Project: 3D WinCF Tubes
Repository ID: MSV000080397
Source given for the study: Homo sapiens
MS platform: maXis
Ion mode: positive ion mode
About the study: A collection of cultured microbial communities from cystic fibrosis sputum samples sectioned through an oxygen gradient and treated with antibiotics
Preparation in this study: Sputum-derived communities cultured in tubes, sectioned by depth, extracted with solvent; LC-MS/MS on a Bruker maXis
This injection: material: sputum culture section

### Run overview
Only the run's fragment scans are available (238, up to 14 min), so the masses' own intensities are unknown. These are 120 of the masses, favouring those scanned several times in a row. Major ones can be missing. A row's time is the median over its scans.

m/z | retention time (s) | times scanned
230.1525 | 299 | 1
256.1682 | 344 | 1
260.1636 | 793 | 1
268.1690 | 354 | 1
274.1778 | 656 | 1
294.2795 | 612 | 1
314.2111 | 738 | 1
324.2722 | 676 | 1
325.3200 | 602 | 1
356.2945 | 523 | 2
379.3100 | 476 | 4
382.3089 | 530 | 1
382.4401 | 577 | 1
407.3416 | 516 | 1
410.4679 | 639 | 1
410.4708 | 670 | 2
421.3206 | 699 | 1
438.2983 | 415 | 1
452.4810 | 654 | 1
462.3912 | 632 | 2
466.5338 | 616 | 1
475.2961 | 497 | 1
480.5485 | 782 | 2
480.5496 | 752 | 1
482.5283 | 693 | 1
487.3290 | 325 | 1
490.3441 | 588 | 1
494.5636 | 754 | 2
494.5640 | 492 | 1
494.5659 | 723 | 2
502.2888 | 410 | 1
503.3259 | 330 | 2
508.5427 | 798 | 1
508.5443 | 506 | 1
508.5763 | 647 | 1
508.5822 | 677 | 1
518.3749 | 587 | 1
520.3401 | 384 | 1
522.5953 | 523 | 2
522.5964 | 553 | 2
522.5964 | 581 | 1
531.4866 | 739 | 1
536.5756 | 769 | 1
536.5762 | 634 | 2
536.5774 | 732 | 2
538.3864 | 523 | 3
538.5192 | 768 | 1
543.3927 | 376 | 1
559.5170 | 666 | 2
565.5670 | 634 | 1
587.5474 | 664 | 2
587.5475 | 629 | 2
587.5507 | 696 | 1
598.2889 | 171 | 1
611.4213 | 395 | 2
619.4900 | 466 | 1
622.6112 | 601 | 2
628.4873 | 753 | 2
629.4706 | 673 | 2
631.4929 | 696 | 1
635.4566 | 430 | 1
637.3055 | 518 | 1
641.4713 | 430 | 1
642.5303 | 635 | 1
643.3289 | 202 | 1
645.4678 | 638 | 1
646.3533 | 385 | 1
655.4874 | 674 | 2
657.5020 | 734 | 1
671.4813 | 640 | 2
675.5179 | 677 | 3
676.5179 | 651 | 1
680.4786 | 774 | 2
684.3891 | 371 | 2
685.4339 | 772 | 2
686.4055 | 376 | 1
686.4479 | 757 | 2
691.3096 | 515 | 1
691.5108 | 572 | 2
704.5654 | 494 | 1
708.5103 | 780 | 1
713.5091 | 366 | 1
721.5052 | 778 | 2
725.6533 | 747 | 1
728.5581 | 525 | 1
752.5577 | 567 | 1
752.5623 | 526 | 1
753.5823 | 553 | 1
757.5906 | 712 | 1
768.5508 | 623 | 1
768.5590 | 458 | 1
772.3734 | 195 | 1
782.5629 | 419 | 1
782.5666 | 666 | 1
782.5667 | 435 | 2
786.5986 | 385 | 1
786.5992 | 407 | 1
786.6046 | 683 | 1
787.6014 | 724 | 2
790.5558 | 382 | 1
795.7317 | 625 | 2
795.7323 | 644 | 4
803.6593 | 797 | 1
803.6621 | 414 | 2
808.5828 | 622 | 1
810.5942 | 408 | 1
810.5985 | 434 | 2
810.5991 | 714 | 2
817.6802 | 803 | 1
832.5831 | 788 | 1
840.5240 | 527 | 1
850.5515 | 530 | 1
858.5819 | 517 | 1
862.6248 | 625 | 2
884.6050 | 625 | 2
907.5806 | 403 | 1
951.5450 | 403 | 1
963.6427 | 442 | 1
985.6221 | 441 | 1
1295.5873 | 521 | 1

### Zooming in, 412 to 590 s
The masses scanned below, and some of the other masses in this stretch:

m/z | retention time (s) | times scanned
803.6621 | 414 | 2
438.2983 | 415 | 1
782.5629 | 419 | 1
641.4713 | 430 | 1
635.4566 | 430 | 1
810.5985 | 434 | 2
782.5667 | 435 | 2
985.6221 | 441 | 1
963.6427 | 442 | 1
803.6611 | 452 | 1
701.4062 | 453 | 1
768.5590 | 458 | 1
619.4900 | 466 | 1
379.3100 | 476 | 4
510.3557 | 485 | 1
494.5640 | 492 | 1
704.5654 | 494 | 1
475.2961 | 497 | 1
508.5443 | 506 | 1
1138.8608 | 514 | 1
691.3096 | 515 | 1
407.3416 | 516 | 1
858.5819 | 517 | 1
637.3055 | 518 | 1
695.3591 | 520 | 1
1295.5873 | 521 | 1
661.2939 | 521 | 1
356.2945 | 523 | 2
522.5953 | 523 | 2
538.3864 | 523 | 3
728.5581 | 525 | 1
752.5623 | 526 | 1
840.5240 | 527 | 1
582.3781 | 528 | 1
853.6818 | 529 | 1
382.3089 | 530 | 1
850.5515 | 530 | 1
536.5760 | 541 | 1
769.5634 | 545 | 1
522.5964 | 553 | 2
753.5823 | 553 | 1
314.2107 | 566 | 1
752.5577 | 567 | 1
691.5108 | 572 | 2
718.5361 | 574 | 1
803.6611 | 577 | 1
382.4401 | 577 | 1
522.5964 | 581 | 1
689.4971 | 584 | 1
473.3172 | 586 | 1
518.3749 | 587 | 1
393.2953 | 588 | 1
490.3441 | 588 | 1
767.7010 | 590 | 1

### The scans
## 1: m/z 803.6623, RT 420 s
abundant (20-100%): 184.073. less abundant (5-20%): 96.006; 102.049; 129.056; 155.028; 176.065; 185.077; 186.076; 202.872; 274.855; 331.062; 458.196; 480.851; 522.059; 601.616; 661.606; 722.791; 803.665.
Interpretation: Best ion formula, uncertain: C45H92N2O7P+.

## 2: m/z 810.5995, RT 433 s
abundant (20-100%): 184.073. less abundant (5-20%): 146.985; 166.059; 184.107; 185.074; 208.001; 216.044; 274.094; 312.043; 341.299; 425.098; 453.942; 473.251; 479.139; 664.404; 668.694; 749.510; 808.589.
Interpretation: Probably PC 38:4, C46H84NO8P, as [M+H]+. (p = 0.80).
Peak assignments: 146.985 C4H4O4P+

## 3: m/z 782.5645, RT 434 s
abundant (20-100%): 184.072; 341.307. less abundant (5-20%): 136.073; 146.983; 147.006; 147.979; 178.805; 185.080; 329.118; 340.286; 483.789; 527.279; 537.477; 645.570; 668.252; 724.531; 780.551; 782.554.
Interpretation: Tentatively the lipid PC 36:4 (C44H80NO8P, [M+H]+). (p = 0.69).
Peak assignments: 146.983 C4H4O4P+ | 147.979 C3H3NO4P+ | 185.080 C9H13O4+ | 527.279 C27H44O8P+ | 724.531 C41H75NO7P+ (C3H6O lost)

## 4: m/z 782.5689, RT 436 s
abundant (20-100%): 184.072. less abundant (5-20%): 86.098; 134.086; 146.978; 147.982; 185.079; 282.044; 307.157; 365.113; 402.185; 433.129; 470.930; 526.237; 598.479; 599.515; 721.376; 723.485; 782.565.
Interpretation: Probably PC 36:4, C44H80NO8P, as [M+H]+. (p = 0.75).
Peak assignments: 185.079 C9H13O4+ | 782.565 precursor

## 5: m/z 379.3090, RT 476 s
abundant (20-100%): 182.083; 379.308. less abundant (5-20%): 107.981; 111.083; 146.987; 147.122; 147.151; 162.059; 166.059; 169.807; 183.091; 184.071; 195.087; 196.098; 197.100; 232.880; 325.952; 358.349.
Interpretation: Best ion formula, uncertain: C24H40N2Na+. This scan alone may not settle the call.

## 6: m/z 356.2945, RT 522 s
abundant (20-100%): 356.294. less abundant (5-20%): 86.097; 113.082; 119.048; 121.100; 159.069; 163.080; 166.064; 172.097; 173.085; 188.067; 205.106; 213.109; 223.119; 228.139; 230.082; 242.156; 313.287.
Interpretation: Best ion formula, uncertain: C24H38NO+. This scan alone may not settle the call.

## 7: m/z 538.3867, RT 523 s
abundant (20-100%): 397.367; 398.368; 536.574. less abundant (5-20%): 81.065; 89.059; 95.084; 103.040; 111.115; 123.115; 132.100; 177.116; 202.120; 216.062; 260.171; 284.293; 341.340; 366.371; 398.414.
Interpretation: Best ion formula, uncertain: C27H57NO7P+. (p = 0.69).
Peak assignments: 95.084 C7H11+ | 103.040 C4H7O3+ | 111.115 C8H15+ | 123.115 C9H15+ | 216.062 C5H15NO6P+ | 284.293 C18H38NO+ | 341.340 C22H45O2+ | 366.371 C24H48NO+ | 397.367 C25H49O3+

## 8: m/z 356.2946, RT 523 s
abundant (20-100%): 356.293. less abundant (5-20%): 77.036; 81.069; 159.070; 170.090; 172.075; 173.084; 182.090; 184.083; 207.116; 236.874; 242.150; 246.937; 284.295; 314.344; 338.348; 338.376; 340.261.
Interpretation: Best ion formula, uncertain: C24H38NO+. This scan alone may not settle the call.

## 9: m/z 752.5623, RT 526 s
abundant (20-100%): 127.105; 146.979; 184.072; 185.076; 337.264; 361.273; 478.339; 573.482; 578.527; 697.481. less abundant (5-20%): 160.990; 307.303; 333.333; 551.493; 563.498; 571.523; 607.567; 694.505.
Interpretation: Best ion formula, uncertain: C43H79NO7P+.
Peak assignments: 361.273 C23H37O3+ | 607.567 C39H75O4+

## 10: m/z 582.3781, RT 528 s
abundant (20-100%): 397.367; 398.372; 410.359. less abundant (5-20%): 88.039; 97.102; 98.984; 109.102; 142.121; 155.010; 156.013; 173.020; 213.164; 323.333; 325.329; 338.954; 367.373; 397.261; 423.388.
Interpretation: Probably LPS 22:0, C28H56NO9P, as [M+H]+. (p = 0.77).
Peak assignments: 88.039 C3H6NO2+ | 98.984 H4O4P+ | 109.102 C8H13+ | 142.121 C8H16NO+ | 155.010 C3H8O5P+ | 173.020 C3H10O6P+ | 213.164 C16H21+ | 397.367 C25H49O3+ | 410.359 C25H48NO3+

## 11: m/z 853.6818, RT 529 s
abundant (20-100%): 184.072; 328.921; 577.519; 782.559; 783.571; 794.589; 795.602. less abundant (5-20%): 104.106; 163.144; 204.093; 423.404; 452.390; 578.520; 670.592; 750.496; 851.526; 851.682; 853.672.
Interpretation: Best ion formula, uncertain: C49H94N2O7P+.
Peak assignments: 104.106 C5H14NO+ | 163.144 C7H19N2O2+ | 452.390 C31H50NO+ | 795.602 C45H84N2O7P+ (C4H10 lost) | 853.672 precursor

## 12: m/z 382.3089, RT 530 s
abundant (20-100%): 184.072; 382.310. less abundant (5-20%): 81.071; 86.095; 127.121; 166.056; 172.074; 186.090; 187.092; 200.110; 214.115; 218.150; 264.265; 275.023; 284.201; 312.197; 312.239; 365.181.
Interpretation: Fragments with one fitting formula: 86.095 C5H12N+, 81.071 C6H9+.

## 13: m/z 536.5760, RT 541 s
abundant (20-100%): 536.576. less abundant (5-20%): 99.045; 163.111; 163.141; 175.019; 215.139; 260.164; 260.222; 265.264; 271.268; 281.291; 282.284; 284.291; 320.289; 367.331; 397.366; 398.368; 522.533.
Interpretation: Best ion formula, uncertain: C36H74NO+. This scan alone may not settle the call.

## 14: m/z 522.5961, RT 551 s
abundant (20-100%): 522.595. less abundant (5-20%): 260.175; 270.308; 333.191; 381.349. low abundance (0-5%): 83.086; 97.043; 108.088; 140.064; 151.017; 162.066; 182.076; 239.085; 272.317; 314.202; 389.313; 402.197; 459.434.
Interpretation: Best ion formula, uncertain: C36H76N+. This scan alone may not settle the call.

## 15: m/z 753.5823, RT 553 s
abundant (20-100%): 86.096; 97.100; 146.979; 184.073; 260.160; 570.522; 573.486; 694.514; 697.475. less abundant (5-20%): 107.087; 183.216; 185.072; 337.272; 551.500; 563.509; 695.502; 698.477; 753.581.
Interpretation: Best ion formula, uncertain: C41H83N2NaO6P+. Another ion of the same compound would help confirm this. (p = 0.65).
Peak assignments: 86.096 C5H12N+ | 97.100 C7H13+ | 694.514 C38H74NNaO6P+ (C3H9N lost) | 695.502 C37H73N2NaO6P+ (C4H10 lost) | 753.581 precursor

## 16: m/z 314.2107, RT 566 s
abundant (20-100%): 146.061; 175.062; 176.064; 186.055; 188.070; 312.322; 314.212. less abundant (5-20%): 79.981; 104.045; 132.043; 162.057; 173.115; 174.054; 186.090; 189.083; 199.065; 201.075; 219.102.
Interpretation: Ion C20H28NO2+, likely [M+H]+ of C20H27NO2; structure open.

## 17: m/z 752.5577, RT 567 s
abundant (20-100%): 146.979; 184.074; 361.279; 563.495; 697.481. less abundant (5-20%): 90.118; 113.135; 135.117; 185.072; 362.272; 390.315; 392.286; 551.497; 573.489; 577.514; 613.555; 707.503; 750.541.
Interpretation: Ion C43H79NO7P+, likely [M+H]+ of C43H78NO7P; structure open. (p = 0.75).
Peak assignments: 135.117 C10H15+ | 613.555 C41H73O3+ | 707.503 C41H72O7P+ (C2H7N lost)

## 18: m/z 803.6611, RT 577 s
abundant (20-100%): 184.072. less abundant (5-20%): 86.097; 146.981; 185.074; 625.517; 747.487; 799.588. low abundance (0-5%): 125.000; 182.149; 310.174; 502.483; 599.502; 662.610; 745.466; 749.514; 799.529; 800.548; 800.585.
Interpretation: Best ion formula, uncertain: C45H92N2O7P+. (p = 0.75).
Peak assignments: 86.097 C5H12N+ | 125.000 C2H6O4P+

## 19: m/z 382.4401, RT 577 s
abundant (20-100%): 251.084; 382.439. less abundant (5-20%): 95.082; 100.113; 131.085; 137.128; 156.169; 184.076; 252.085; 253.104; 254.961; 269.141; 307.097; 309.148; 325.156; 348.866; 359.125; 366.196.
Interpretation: Fragments with one fitting formula: 131.085 C10H11+, 100.113 C6H14N+.

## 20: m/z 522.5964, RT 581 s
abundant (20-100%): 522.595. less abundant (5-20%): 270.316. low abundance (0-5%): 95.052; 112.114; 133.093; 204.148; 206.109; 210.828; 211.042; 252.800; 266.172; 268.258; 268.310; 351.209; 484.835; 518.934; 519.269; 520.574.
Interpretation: Best ion formula, uncertain: C36H76N+.

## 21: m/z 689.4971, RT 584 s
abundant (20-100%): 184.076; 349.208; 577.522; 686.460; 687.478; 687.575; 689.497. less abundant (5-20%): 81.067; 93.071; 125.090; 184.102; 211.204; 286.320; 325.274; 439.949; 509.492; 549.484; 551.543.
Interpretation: Fragments with one fitting formula: 93.071 C7H9+.

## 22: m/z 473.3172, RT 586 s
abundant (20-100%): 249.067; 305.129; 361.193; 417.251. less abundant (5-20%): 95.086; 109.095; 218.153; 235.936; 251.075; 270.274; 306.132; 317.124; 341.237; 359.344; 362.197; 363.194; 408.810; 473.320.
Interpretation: Ion C29H46O3P+, likely [M+H]+ of C29H45O3P; structure open. (p = 0.89).
Possible structures for C29H45O3P [M+H]+ (probability): CC(C)(C)c1ccc(OP(C)(=O)Oc2ccc(C(C)(C)C)cc2C(C)(C)C)c(C(C)(C)C)c1 0.25 | bis(2,4-ditert-butylphenyl) methyl phosphite, COP(Oc1ccc(C(C)(C)C)cc1C(C)(C)C)Oc1ccc(C(C)(C)C)cc1C(C)(C)C 0.14 | Cc1cc(C(C)(C)C)c(OP(O)Oc2ccc(C(C)(C)C)cc2C(C)(C)C)c(C(C)(C)C)c1 0.11 | something else 0.50
Peak assignments: 95.086 C7H11+ | 305.129 C17H22O3P+ | 361.193 C21H30O3P+ | 417.251 C25H38O3P+ (C4H8 lost) | 473.320 precursor

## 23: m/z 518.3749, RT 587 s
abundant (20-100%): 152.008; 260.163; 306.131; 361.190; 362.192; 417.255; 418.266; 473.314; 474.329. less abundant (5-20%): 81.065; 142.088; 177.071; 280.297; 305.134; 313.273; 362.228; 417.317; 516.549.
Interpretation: Mass differences fit C2H7N to 473.314.

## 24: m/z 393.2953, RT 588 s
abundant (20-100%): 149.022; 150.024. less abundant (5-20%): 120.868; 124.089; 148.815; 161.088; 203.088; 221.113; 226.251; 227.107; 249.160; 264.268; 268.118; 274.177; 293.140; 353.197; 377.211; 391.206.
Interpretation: Best ion formula, uncertain: C22H42NaO4+. This scan alone may not settle the call.

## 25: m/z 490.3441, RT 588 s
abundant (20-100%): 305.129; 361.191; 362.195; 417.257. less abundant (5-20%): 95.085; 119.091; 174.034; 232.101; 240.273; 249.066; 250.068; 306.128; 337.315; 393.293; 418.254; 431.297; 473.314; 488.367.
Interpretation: Comes out with scan 22, and the two masses fit one molecule, C29H45O3P, as [M+H]+ there and [M+NH4]+ here. Without that clue: Best ion formula, uncertain: C31H44N3O2+. This scan alone may not settle the call. (p = 0.87).
Peak assignments: 95.085 C7H11+ | 249.066 C15H9N2O2+ | 305.129 C19H17N2O2+ | 361.191 C23H25N2O2+ | 473.314 C31H41N2O2+ (NH3 lost)

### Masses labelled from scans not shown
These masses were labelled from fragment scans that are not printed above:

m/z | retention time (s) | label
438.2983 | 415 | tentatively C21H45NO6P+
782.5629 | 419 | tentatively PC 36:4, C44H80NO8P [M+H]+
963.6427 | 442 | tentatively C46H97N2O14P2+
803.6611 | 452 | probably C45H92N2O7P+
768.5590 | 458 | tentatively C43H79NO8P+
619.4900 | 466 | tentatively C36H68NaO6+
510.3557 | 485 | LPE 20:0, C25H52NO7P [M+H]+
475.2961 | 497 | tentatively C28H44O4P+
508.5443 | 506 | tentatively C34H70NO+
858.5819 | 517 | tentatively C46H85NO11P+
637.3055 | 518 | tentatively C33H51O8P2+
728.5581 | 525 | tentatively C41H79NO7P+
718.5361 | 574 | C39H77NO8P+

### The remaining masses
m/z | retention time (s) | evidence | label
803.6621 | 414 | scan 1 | tentatively C45H92N2O7P+
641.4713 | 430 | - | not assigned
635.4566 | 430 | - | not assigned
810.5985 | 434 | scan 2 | likely PC 38:4, C46H84NO8P [M+H]+
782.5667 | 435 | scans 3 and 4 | likely PC 36:4, C44H80NO8P [M+H]+
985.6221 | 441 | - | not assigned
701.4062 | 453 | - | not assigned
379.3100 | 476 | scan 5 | tentatively C24H40N2Na+
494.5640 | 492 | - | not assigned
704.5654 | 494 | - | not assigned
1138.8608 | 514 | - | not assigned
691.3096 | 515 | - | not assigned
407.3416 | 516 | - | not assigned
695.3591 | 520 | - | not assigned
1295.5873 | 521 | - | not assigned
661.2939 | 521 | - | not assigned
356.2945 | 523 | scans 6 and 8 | tentatively C24H38NO+
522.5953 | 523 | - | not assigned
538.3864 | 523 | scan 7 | tentatively C27H57NO7P+
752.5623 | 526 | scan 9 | tentatively C43H79NO7P+
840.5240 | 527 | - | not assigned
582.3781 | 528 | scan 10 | likely LPS 22:0, C28H56NO9P [M+H]+
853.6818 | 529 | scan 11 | tentatively C49H94N2O7P+
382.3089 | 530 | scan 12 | not assigned
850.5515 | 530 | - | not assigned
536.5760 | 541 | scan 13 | tentatively C36H74NO+
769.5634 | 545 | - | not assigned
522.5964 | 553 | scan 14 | tentatively C36H76N+
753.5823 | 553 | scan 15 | tentatively C41H83N2NaO6P+
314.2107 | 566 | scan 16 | probably C20H27NO2 [M+H]+
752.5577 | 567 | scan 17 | probably C43H78NO7P [M+H]+
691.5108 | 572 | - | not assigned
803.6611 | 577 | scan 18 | tentatively C45H92N2O7P+
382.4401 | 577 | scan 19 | not assigned
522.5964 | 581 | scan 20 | tentatively C36H76N+
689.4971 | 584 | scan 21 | not assigned
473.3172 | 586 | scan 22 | probably C29H45O3P [M+H]+
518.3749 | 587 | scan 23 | not assigned
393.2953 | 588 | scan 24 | tentatively C22H42NaO4+
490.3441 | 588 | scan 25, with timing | tentatively C31H44N3O2+, though it may just be [M+NH4]+ of the molecule that gives 473.3172 (C29H45O3P)
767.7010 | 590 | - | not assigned